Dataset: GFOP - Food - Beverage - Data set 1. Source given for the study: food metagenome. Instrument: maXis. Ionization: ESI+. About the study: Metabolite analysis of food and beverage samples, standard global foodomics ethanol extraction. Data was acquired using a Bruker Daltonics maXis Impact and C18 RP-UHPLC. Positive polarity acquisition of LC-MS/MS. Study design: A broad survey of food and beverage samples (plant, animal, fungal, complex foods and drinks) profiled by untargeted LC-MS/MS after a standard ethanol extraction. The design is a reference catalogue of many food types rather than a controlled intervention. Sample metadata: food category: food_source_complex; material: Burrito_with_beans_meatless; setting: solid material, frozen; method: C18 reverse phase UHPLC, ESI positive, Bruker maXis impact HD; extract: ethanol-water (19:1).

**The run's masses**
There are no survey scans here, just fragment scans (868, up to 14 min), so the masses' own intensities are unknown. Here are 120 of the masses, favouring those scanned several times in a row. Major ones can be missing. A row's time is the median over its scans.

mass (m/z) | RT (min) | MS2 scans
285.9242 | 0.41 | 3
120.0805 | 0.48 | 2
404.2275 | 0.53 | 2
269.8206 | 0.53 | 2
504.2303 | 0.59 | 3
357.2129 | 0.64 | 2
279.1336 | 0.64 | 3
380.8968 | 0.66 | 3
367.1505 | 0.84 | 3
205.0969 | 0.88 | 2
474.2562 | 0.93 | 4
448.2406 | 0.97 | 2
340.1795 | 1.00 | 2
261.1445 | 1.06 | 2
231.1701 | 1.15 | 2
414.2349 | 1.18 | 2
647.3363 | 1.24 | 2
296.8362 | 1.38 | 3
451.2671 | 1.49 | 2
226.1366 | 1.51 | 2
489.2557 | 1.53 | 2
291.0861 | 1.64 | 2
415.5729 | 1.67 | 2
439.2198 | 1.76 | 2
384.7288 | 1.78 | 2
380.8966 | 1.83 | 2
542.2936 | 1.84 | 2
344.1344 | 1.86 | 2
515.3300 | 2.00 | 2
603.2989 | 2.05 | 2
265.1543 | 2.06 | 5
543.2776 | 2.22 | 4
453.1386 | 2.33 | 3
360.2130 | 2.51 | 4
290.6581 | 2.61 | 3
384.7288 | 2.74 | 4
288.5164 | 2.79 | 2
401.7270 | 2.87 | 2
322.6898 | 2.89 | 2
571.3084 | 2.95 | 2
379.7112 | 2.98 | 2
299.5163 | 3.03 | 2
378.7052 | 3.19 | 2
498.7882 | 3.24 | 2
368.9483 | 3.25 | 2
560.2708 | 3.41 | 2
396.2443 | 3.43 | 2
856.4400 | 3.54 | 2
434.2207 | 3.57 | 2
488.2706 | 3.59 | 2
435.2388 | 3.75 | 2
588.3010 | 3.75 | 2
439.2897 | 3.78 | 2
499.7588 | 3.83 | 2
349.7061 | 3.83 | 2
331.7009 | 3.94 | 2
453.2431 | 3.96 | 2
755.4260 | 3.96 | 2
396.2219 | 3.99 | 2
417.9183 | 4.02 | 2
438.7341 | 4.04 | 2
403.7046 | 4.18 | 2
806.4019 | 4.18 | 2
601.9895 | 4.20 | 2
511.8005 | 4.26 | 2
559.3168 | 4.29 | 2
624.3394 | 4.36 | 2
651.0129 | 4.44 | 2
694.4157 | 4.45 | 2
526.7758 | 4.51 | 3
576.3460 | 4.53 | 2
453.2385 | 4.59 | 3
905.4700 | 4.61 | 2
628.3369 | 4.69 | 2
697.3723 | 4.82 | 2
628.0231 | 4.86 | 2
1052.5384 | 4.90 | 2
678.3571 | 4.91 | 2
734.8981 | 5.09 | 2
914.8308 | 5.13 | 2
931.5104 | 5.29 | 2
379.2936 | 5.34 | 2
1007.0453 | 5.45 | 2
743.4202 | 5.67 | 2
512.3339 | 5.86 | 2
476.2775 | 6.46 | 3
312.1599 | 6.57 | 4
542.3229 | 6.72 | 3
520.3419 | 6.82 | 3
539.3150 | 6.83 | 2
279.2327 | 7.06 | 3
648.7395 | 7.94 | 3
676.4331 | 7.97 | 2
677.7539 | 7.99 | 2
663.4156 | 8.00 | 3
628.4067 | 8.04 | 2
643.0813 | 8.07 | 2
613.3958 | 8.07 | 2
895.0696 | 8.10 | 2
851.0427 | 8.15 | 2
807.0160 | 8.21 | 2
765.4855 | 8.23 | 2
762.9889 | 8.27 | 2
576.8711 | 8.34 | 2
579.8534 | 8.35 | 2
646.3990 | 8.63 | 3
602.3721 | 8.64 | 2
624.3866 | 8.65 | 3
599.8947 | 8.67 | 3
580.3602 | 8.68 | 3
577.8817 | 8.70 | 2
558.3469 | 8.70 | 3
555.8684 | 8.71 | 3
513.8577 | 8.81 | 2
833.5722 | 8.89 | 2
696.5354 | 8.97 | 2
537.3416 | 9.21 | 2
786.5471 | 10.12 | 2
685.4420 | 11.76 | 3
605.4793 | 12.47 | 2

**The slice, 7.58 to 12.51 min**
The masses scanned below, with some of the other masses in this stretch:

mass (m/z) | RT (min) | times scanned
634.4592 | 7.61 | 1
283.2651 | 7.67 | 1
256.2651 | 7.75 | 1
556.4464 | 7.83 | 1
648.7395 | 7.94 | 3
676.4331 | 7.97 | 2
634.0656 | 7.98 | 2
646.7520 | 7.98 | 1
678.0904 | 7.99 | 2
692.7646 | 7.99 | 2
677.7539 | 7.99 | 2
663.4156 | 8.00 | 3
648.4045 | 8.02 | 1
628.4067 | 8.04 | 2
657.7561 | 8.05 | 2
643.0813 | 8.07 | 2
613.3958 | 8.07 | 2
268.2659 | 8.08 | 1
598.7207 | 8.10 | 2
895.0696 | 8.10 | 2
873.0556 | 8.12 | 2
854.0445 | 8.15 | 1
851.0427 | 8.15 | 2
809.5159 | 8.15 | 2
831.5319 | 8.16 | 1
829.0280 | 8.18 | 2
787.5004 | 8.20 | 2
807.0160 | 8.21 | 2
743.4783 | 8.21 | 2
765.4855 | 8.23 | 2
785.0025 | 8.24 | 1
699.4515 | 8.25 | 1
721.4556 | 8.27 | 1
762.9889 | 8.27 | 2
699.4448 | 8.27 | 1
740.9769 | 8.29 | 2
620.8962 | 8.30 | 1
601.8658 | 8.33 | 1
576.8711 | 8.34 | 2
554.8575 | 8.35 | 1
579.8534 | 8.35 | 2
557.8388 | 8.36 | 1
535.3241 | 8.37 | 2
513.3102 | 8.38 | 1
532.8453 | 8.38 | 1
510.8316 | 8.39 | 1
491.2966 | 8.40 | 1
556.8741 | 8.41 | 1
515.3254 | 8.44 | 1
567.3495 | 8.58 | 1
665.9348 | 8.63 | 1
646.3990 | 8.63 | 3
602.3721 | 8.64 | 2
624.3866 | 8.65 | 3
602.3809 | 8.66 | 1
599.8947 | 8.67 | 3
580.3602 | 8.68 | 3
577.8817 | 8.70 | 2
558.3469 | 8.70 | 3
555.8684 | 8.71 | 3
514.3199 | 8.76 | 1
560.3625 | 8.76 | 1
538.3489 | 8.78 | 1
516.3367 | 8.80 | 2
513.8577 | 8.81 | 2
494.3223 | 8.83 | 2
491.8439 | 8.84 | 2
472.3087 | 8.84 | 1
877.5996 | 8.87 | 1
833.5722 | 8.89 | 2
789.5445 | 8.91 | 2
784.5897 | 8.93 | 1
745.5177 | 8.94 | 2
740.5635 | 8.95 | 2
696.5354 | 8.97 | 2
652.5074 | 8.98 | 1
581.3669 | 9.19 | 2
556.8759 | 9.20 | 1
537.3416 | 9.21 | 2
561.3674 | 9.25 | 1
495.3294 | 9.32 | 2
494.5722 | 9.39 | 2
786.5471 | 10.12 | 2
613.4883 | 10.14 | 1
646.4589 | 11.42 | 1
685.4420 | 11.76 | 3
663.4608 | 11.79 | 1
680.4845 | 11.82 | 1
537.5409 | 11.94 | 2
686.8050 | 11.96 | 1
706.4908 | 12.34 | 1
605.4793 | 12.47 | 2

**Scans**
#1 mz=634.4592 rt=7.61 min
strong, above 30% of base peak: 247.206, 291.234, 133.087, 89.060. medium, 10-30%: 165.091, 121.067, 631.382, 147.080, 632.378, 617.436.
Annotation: [M+NH4]+ of C33H60O10; probably Nonoxynol-9, CCCCCCCCCc1ccc(OCCOCCOCCOCCOCCOCCOCCOCCOCCO)cc1 or a near isomer. A better scan would help confirm this.
Annotated peaks: 89.060: C4H9O2+; 133.087: C6H13O3+; 147.080: C10H11O+; 165.091: C10H13O2+; 247.206: C17H27O+; 291.234: C19H31O2+
Possible structures for C33H60O10 [M+NH4]+ (probability): Nonoxynol-9, CCCCCCCCCc1ccc(OCCOCCOCCOCCOCCOCCOCCOCCOCCO)cc1 0.44; CCC(C)CCC(CC)c1ccc(OCCOCCOCCOCCOCCOCCOCCOCCOCCO)cc1 0.06; CCC(C)CC(C)(CC)c1ccc(OCCOCCOCCOCCOCCOCCOCCOCCOCCO)cc1 0.05; CCCCCCC(C)(C)c1ccc(OCCOCCOCCOCCOCCOCCOCCOCCOCCO)cc1 0.04; other 0.41

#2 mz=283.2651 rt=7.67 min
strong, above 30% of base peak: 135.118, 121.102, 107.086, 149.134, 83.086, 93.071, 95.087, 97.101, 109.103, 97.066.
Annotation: Ion formula C18H35O2+; adduct and structure open. Likely class: Fatty Acyls.
Annotated peaks: 83.086: C6H11+; 93.071: C7H9+; 95.087: C7H11+; 97.066: C6H9O+; 97.101: C7H13+; 107.086: C8H11+; 109.103: C8H13+; 121.102: C9H13+; 135.118: C10H15+; 149.134: C11H17+

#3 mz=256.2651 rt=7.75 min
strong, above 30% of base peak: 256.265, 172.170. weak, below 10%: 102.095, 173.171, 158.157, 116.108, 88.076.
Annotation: Tentatively N-hexyldecanamide, CCCCCCCCCC(=O)NCCCCCC (C16H33NO, [M+H]+). Likely class: Fatty Acyls. A better scan would help confirm this.
Annotated peaks: 172.170: C10H22NO+ (C6H12 lost); 256.265: C16H34NO+ precursor
Possible structures for C16H33NO [M+H]+ (probability): N-hexyldecanamide, CCCCCCCCCC(=O)NCCCCCC 0.56; other 0.44

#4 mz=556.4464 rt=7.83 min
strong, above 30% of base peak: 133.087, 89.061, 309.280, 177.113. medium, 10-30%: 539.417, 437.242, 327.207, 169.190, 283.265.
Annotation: [M+NH4]+ of C28H58O9; a weak lead is Octaethylene glycol monododecyl ether, CCCCCCCCCCCCOCCOCCOCCOCCOCCOCCOCCOCCO or something close to it.
Annotated peaks: 89.061: C4H9O2+; 133.087: C6H13O3+; 177.113: C8H17O4+; 283.265: C18H35O2+; 539.417: C28H59O9+ (NH3 lost)

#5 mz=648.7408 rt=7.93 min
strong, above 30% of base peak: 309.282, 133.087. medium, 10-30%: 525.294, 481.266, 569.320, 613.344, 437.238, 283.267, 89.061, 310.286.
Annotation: By mass alone: 89.061 C4H9O2+.

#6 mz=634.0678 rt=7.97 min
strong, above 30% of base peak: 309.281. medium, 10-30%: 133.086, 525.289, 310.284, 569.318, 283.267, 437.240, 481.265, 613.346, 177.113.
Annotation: Unknown.

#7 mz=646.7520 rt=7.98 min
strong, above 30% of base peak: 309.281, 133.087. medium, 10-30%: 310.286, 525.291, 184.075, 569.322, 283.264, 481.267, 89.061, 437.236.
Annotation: By mass alone: 89.061 C4H9O2+.

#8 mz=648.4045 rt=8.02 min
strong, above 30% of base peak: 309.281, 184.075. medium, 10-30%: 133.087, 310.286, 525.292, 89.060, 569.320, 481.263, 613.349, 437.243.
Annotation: By mass alone: 89.060 C4H9O2+.

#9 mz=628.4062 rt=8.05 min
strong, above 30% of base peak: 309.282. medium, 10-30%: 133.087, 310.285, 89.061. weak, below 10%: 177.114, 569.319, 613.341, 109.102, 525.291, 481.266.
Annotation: By mass alone: 109.102 C8H13+, 89.061 C4H9O2+.

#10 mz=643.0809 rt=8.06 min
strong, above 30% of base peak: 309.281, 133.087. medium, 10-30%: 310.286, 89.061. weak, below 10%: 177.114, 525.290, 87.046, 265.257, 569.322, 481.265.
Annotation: By mass alone: 89.061 C4H9O2+, 87.046 C4H7O2+.

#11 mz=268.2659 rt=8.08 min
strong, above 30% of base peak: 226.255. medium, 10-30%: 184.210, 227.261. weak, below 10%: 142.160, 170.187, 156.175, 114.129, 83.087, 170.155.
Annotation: Ion formula C17H34NO+; adduct and structure open. Some main peaks are unassigned, so the spectrum may be mixed.

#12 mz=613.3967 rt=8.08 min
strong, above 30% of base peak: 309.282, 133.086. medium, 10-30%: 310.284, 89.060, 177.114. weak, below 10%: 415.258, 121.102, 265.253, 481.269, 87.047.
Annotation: By mass alone: 121.102 C9H13+, 89.060 C4H9O2+.

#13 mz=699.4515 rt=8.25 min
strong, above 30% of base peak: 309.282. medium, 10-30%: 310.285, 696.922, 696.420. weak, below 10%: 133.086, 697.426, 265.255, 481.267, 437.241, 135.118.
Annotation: Ranked ion formulas (unconfirmed): C43H57F2N4O2+ 0.15.

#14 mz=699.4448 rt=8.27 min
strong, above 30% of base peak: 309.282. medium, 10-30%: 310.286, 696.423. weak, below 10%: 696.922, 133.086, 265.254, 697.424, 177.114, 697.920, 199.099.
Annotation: Ranked ion formulas (unconfirmed): C43H57F2N4O2+ 0.18.

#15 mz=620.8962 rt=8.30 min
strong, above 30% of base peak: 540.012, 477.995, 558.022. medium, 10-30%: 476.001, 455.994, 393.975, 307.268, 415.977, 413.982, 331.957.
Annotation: Likely inorganic or metal-containing ion.

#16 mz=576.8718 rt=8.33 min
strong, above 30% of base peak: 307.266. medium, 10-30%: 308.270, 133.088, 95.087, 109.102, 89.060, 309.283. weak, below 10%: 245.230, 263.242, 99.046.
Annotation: By mass alone: 109.102 C8H13+, 99.046 C5H7O2+, 95.087 C7H11+, 89.060 C4H9O2+.

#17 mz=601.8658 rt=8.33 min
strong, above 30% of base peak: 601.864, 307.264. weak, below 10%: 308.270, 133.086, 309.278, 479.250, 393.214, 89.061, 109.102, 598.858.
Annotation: By mass alone: 109.102 C8H13+, 89.061 C4H9O2+.

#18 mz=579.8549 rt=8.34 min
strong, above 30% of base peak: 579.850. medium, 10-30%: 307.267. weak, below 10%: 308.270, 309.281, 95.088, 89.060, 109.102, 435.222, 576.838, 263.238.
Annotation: By mass alone: 109.102 C8H13+, 89.060 C4H9O2+.

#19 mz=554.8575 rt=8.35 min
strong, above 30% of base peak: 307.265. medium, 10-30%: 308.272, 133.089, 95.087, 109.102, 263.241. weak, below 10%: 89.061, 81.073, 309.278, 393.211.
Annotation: By mass alone: 109.102 C8H13+, 95.087 C7H11+, 89.061 C4H9O2+.

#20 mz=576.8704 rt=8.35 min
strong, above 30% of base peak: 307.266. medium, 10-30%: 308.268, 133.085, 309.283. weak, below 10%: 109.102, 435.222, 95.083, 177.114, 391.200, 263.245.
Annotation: By mass alone: 109.102 C8H13+.

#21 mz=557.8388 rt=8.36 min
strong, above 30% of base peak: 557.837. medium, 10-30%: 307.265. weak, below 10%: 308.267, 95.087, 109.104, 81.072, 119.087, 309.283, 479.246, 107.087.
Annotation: By mass alone: 107.087 C8H11+, 95.087 C7H11+.

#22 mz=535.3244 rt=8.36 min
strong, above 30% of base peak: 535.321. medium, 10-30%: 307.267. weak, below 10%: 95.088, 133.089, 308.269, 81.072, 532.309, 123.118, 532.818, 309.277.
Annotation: By mass alone: 123.118 C9H15+.

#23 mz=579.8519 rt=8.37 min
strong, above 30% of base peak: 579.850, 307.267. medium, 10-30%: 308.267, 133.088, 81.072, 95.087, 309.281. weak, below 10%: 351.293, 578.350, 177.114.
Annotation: By mass alone: 95.087 C7H11+.

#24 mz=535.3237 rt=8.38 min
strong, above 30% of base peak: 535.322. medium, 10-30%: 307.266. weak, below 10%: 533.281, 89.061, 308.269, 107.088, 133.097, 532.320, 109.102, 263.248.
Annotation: By mass alone: 109.102 C8H13+, 89.061 C4H9O2+.

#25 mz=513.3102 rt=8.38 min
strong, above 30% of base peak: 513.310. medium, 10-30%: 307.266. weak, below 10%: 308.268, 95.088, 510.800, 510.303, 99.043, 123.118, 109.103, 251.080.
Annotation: By mass alone: 123.118 C9H15+, 109.103 C8H13+.

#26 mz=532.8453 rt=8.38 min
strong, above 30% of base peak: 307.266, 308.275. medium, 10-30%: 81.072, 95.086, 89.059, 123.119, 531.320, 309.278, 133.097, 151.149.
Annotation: By mass alone: 151.149 C11H19+, 95.086 C7H11+, 89.059 C4H9O2+.

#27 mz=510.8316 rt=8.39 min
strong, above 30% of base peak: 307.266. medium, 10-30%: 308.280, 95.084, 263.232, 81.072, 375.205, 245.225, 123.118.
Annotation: By mass alone: 123.118 C9H15+, 81.072 C6H9+.

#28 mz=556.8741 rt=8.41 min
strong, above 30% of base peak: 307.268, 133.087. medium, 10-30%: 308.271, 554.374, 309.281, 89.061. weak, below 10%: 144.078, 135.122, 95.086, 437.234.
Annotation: By mass alone: 95.086 C7H11+, 89.061 C4H9O2+.

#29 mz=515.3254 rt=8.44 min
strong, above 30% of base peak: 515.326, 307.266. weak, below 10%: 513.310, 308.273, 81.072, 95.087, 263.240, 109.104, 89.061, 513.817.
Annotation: By mass alone: 95.087 C7H11+, 89.061 C4H9O2+.

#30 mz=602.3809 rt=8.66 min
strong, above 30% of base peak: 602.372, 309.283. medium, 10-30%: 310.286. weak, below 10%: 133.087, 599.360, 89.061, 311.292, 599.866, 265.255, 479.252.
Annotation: Ion formula probably C29H58NNaO8P+. Another ion of the same compound would help confirm this.

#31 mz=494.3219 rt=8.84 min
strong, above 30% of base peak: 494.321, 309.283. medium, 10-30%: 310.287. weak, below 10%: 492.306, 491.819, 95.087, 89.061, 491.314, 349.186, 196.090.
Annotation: By mass alone: 95.087 C7H11+, 89.061 C4H9O2+.

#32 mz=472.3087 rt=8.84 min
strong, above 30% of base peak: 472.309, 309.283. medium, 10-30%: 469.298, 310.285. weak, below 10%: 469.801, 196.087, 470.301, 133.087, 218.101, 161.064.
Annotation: No annotation.

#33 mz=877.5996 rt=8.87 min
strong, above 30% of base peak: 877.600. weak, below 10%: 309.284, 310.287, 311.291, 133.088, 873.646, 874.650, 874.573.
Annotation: Ion formula probably C48H87NaO10P+. Another ion of the same compound would help confirm this.

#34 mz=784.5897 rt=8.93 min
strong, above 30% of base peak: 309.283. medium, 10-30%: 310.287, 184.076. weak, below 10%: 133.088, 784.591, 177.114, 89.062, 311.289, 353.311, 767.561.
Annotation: Ion formula probably C44H83NO8P+. A better scan would help confirm this. Some main peaks are unassigned, so the spectrum may be mixed.

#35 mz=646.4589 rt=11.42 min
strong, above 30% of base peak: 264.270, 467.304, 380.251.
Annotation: Ion formula probably C40H65KNO3+. Another ion of the same compound would help confirm this.
Annotated peaks: 264.270: C18H34N+; 380.251: C20H39KNO3+

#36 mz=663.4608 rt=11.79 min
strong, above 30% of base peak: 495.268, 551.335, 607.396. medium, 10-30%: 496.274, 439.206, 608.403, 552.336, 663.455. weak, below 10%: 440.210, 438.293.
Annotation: Tentatively Tris(2,4-di-tert-butylphenyl)phosphate, CC(C)(C)c1ccc(OP(=O)(Oc2ccc(C(C)(C)C)cc2C(C)(C)C)Oc2ccc(C(C)(C)C)cc2C(C)(C)C)c(C(C)(C)C)c1 (C42H63O4P, [M+H]+). A better scan would help confirm this.
Annotated peaks: 439.206: C26H32O4P+; 495.268: C30H40O4P+; 607.396: C38H56O4P+ (C4H8 lost); 663.455: C42H64O4P+ precursor
Possible structures for C42H63O4P [M+H]+ (probability): Tris(2,4-di-tert-butylphenyl)phosphate, CC(C)(C)c1ccc(OP(=O)(Oc2ccc(C(C)(C)C)cc2C(C)(C)C)Oc2ccc(C(C)(C)C)cc2C(C)(C)C)c(C(C)(C)C)c1 0.66; other 0.34

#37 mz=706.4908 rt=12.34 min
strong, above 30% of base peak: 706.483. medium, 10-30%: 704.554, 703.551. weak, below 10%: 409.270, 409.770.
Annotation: Ion formula probably C37H71NO9P+. The selected precursor is its M+2 isotope peak.

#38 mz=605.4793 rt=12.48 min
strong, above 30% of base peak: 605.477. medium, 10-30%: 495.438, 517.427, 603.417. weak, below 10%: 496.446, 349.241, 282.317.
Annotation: Ion formula probably C35H66NaO6+.

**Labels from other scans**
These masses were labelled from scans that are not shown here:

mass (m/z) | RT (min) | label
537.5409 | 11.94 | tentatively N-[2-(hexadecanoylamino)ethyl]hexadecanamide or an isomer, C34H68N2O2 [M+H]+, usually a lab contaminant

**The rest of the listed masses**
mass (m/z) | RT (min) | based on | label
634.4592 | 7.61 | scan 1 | likely Nonoxynol-9 or an isomer, C33H60O10 [M+NH4]+, usually a lab contaminant
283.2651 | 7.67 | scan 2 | C18H35O2+
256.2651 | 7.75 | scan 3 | tentatively N-hexyldecanamide, C16H33NO [M+H]+
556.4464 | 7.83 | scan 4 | tentatively Octaethylene glycol monododecyl ether or an isomer, C28H58O9 [M+NH4]+, usually a lab contaminant
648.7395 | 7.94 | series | likely an ethoxylated polymer, in a series 44.026 Da apart in neutral mass
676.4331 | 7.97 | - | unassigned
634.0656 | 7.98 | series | likely an ethoxylated polymer, in a series 44.026 Da apart in neutral mass
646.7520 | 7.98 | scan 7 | unassigned
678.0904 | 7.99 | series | likely an ethoxylated polymer, in a series 44.026 Da apart in neutral mass
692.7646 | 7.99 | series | likely an ethoxylated polymer, in a series 44.026 Da apart in neutral mass
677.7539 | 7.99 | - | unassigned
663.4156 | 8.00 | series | likely an ethoxylated polymer, in a series 44.026 Da apart in neutral mass
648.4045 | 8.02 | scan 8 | unassigned
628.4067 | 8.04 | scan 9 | unassigned
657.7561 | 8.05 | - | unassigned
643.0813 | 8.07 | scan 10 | unassigned
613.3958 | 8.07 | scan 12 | unassigned
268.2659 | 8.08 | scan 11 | probably C17H34NO+ (the spectrum may be mixed)
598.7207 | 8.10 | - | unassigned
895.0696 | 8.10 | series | likely an ethoxylated polymer, in a series 44.026 Da apart in neutral mass
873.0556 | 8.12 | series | likely an ethoxylated polymer, in a series 44.026 Da apart in neutral mass
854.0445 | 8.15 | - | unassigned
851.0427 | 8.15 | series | likely an ethoxylated polymer, in a series 44.026 Da apart in neutral mass
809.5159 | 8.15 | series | likely an ethoxylated polymer, in a series 44.026 Da apart in neutral mass
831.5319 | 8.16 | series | likely an ethoxylated polymer, in a series 44.026 Da apart in neutral mass
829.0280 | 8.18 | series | likely an ethoxylated polymer, in a series 44.026 Da apart in neutral mass
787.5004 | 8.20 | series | likely an ethoxylated polymer, in a series 44.026 Da apart in neutral mass
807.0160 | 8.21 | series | likely an ethoxylated polymer, in a series 44.026 Da apart in neutral mass
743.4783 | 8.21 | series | likely an ethoxylated polymer, in a series 44.026 Da apart in neutral mass
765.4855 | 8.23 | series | likely an ethoxylated polymer, in a series 44.026 Da apart in neutral mass
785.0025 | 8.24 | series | likely an ethoxylated polymer, in a series 44.026 Da apart in neutral mass
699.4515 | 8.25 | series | likely an ethoxylated polymer, in a series 44.026 Da apart in neutral mass
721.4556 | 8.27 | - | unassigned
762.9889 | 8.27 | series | likely an ethoxylated polymer, in a series 44.026 Da apart in neutral mass
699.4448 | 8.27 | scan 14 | unassigned
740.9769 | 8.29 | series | likely an ethoxylated polymer, in a series 44.026 Da apart in neutral mass
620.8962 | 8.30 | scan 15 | probably an inorganic or metal-containing ion
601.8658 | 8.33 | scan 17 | unassigned
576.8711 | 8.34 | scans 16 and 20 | unassigned
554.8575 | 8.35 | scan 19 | unassigned
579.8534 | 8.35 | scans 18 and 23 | unassigned
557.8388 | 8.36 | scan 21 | unassigned
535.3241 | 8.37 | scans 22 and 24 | unassigned
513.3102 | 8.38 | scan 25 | unassigned
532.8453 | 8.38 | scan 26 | unassigned
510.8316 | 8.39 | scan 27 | unassigned
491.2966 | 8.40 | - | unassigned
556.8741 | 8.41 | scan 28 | unassigned
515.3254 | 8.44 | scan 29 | unassigned
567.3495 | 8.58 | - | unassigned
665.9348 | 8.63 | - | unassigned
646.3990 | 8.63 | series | likely an ethoxylated polymer, in a series 44.026 Da apart in neutral mass
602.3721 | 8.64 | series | likely an ethoxylated polymer, in a series 44.026 Da apart in neutral mass
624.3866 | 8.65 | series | likely an ethoxylated polymer, in a series 44.026 Da apart in neutral mass
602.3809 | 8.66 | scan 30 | tentatively C29H58NNaO8P+
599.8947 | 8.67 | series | likely an ethoxylated polymer, in a series 44.026 Da apart in neutral mass
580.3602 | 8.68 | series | likely an ethoxylated polymer, in a series 44.026 Da apart in neutral mass
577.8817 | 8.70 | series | likely an ethoxylated polymer, in a series 44.026 Da apart in neutral mass
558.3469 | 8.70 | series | likely an ethoxylated polymer, in a series 44.026 Da apart in neutral mass
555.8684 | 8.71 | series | likely an ethoxylated polymer, in a series 44.026 Da apart in neutral mass
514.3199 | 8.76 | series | likely an ethoxylated polymer, in a series 44.026 Da apart in neutral mass
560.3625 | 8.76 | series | likely an ethoxylated polymer, in a series 44.026 Da apart in neutral mass
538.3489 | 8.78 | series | likely an ethoxylated polymer, in a series 44.026 Da apart in neutral mass
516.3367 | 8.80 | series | likely an ethoxylated polymer, in a series 44.026 Da apart in neutral mass
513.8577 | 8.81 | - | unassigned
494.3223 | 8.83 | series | likely an ethoxylated polymer, in a series 44.026 Da apart in neutral mass
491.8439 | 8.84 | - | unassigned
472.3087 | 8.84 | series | likely an ethoxylated polymer, in a series 44.026 Da apart in neutral mass
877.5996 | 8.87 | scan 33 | tentatively C48H87NaO10P+
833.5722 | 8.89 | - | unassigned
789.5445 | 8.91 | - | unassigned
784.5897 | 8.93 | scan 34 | tentatively C44H83NO8P+ (the spectrum may be mixed)
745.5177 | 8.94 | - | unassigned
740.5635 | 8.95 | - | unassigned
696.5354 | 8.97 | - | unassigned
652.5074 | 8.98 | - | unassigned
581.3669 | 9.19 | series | likely an ethoxylated polymer, in a series 44.026 Da apart in neutral mass
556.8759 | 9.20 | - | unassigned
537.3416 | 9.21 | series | likely an ethoxylated polymer, in a series 44.026 Da apart in neutral mass
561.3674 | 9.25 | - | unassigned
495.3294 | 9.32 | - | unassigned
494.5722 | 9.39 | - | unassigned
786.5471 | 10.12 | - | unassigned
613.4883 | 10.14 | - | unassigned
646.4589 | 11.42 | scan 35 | tentatively C40H65KNO3+
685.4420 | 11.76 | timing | probably [M+Na]+ of the molecule that gives 663.4608 (tentatively Tris(2,4-di-tert-butylphenyl)phosphate), usually a lab contaminant
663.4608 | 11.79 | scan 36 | tentatively Tris(2,4-di-tert-butylphenyl)phosphate, C42H63O4P [M+H]+, usually a lab contaminant
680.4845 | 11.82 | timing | probably [M+NH4]+ of the molecule that gives 663.4608 (tentatively Tris(2,4-di-tert-butylphenyl)phosphate), usually a lab contaminant
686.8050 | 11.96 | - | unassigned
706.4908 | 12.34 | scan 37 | perhaps an isotope peak of C37H71NO9P+
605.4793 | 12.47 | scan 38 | tentatively C35H66NaO6+

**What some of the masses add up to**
- At 11.79 min, 3 masses probably come from one molecule, tentatively Tris(2,4-di-tert-butylphenyl)phosphate (C42H63O4P), usually a lab contaminant: 663.4608 [M+H]+, 685.4420 [M+Na]+ and 680.4845 [M+NH4]+.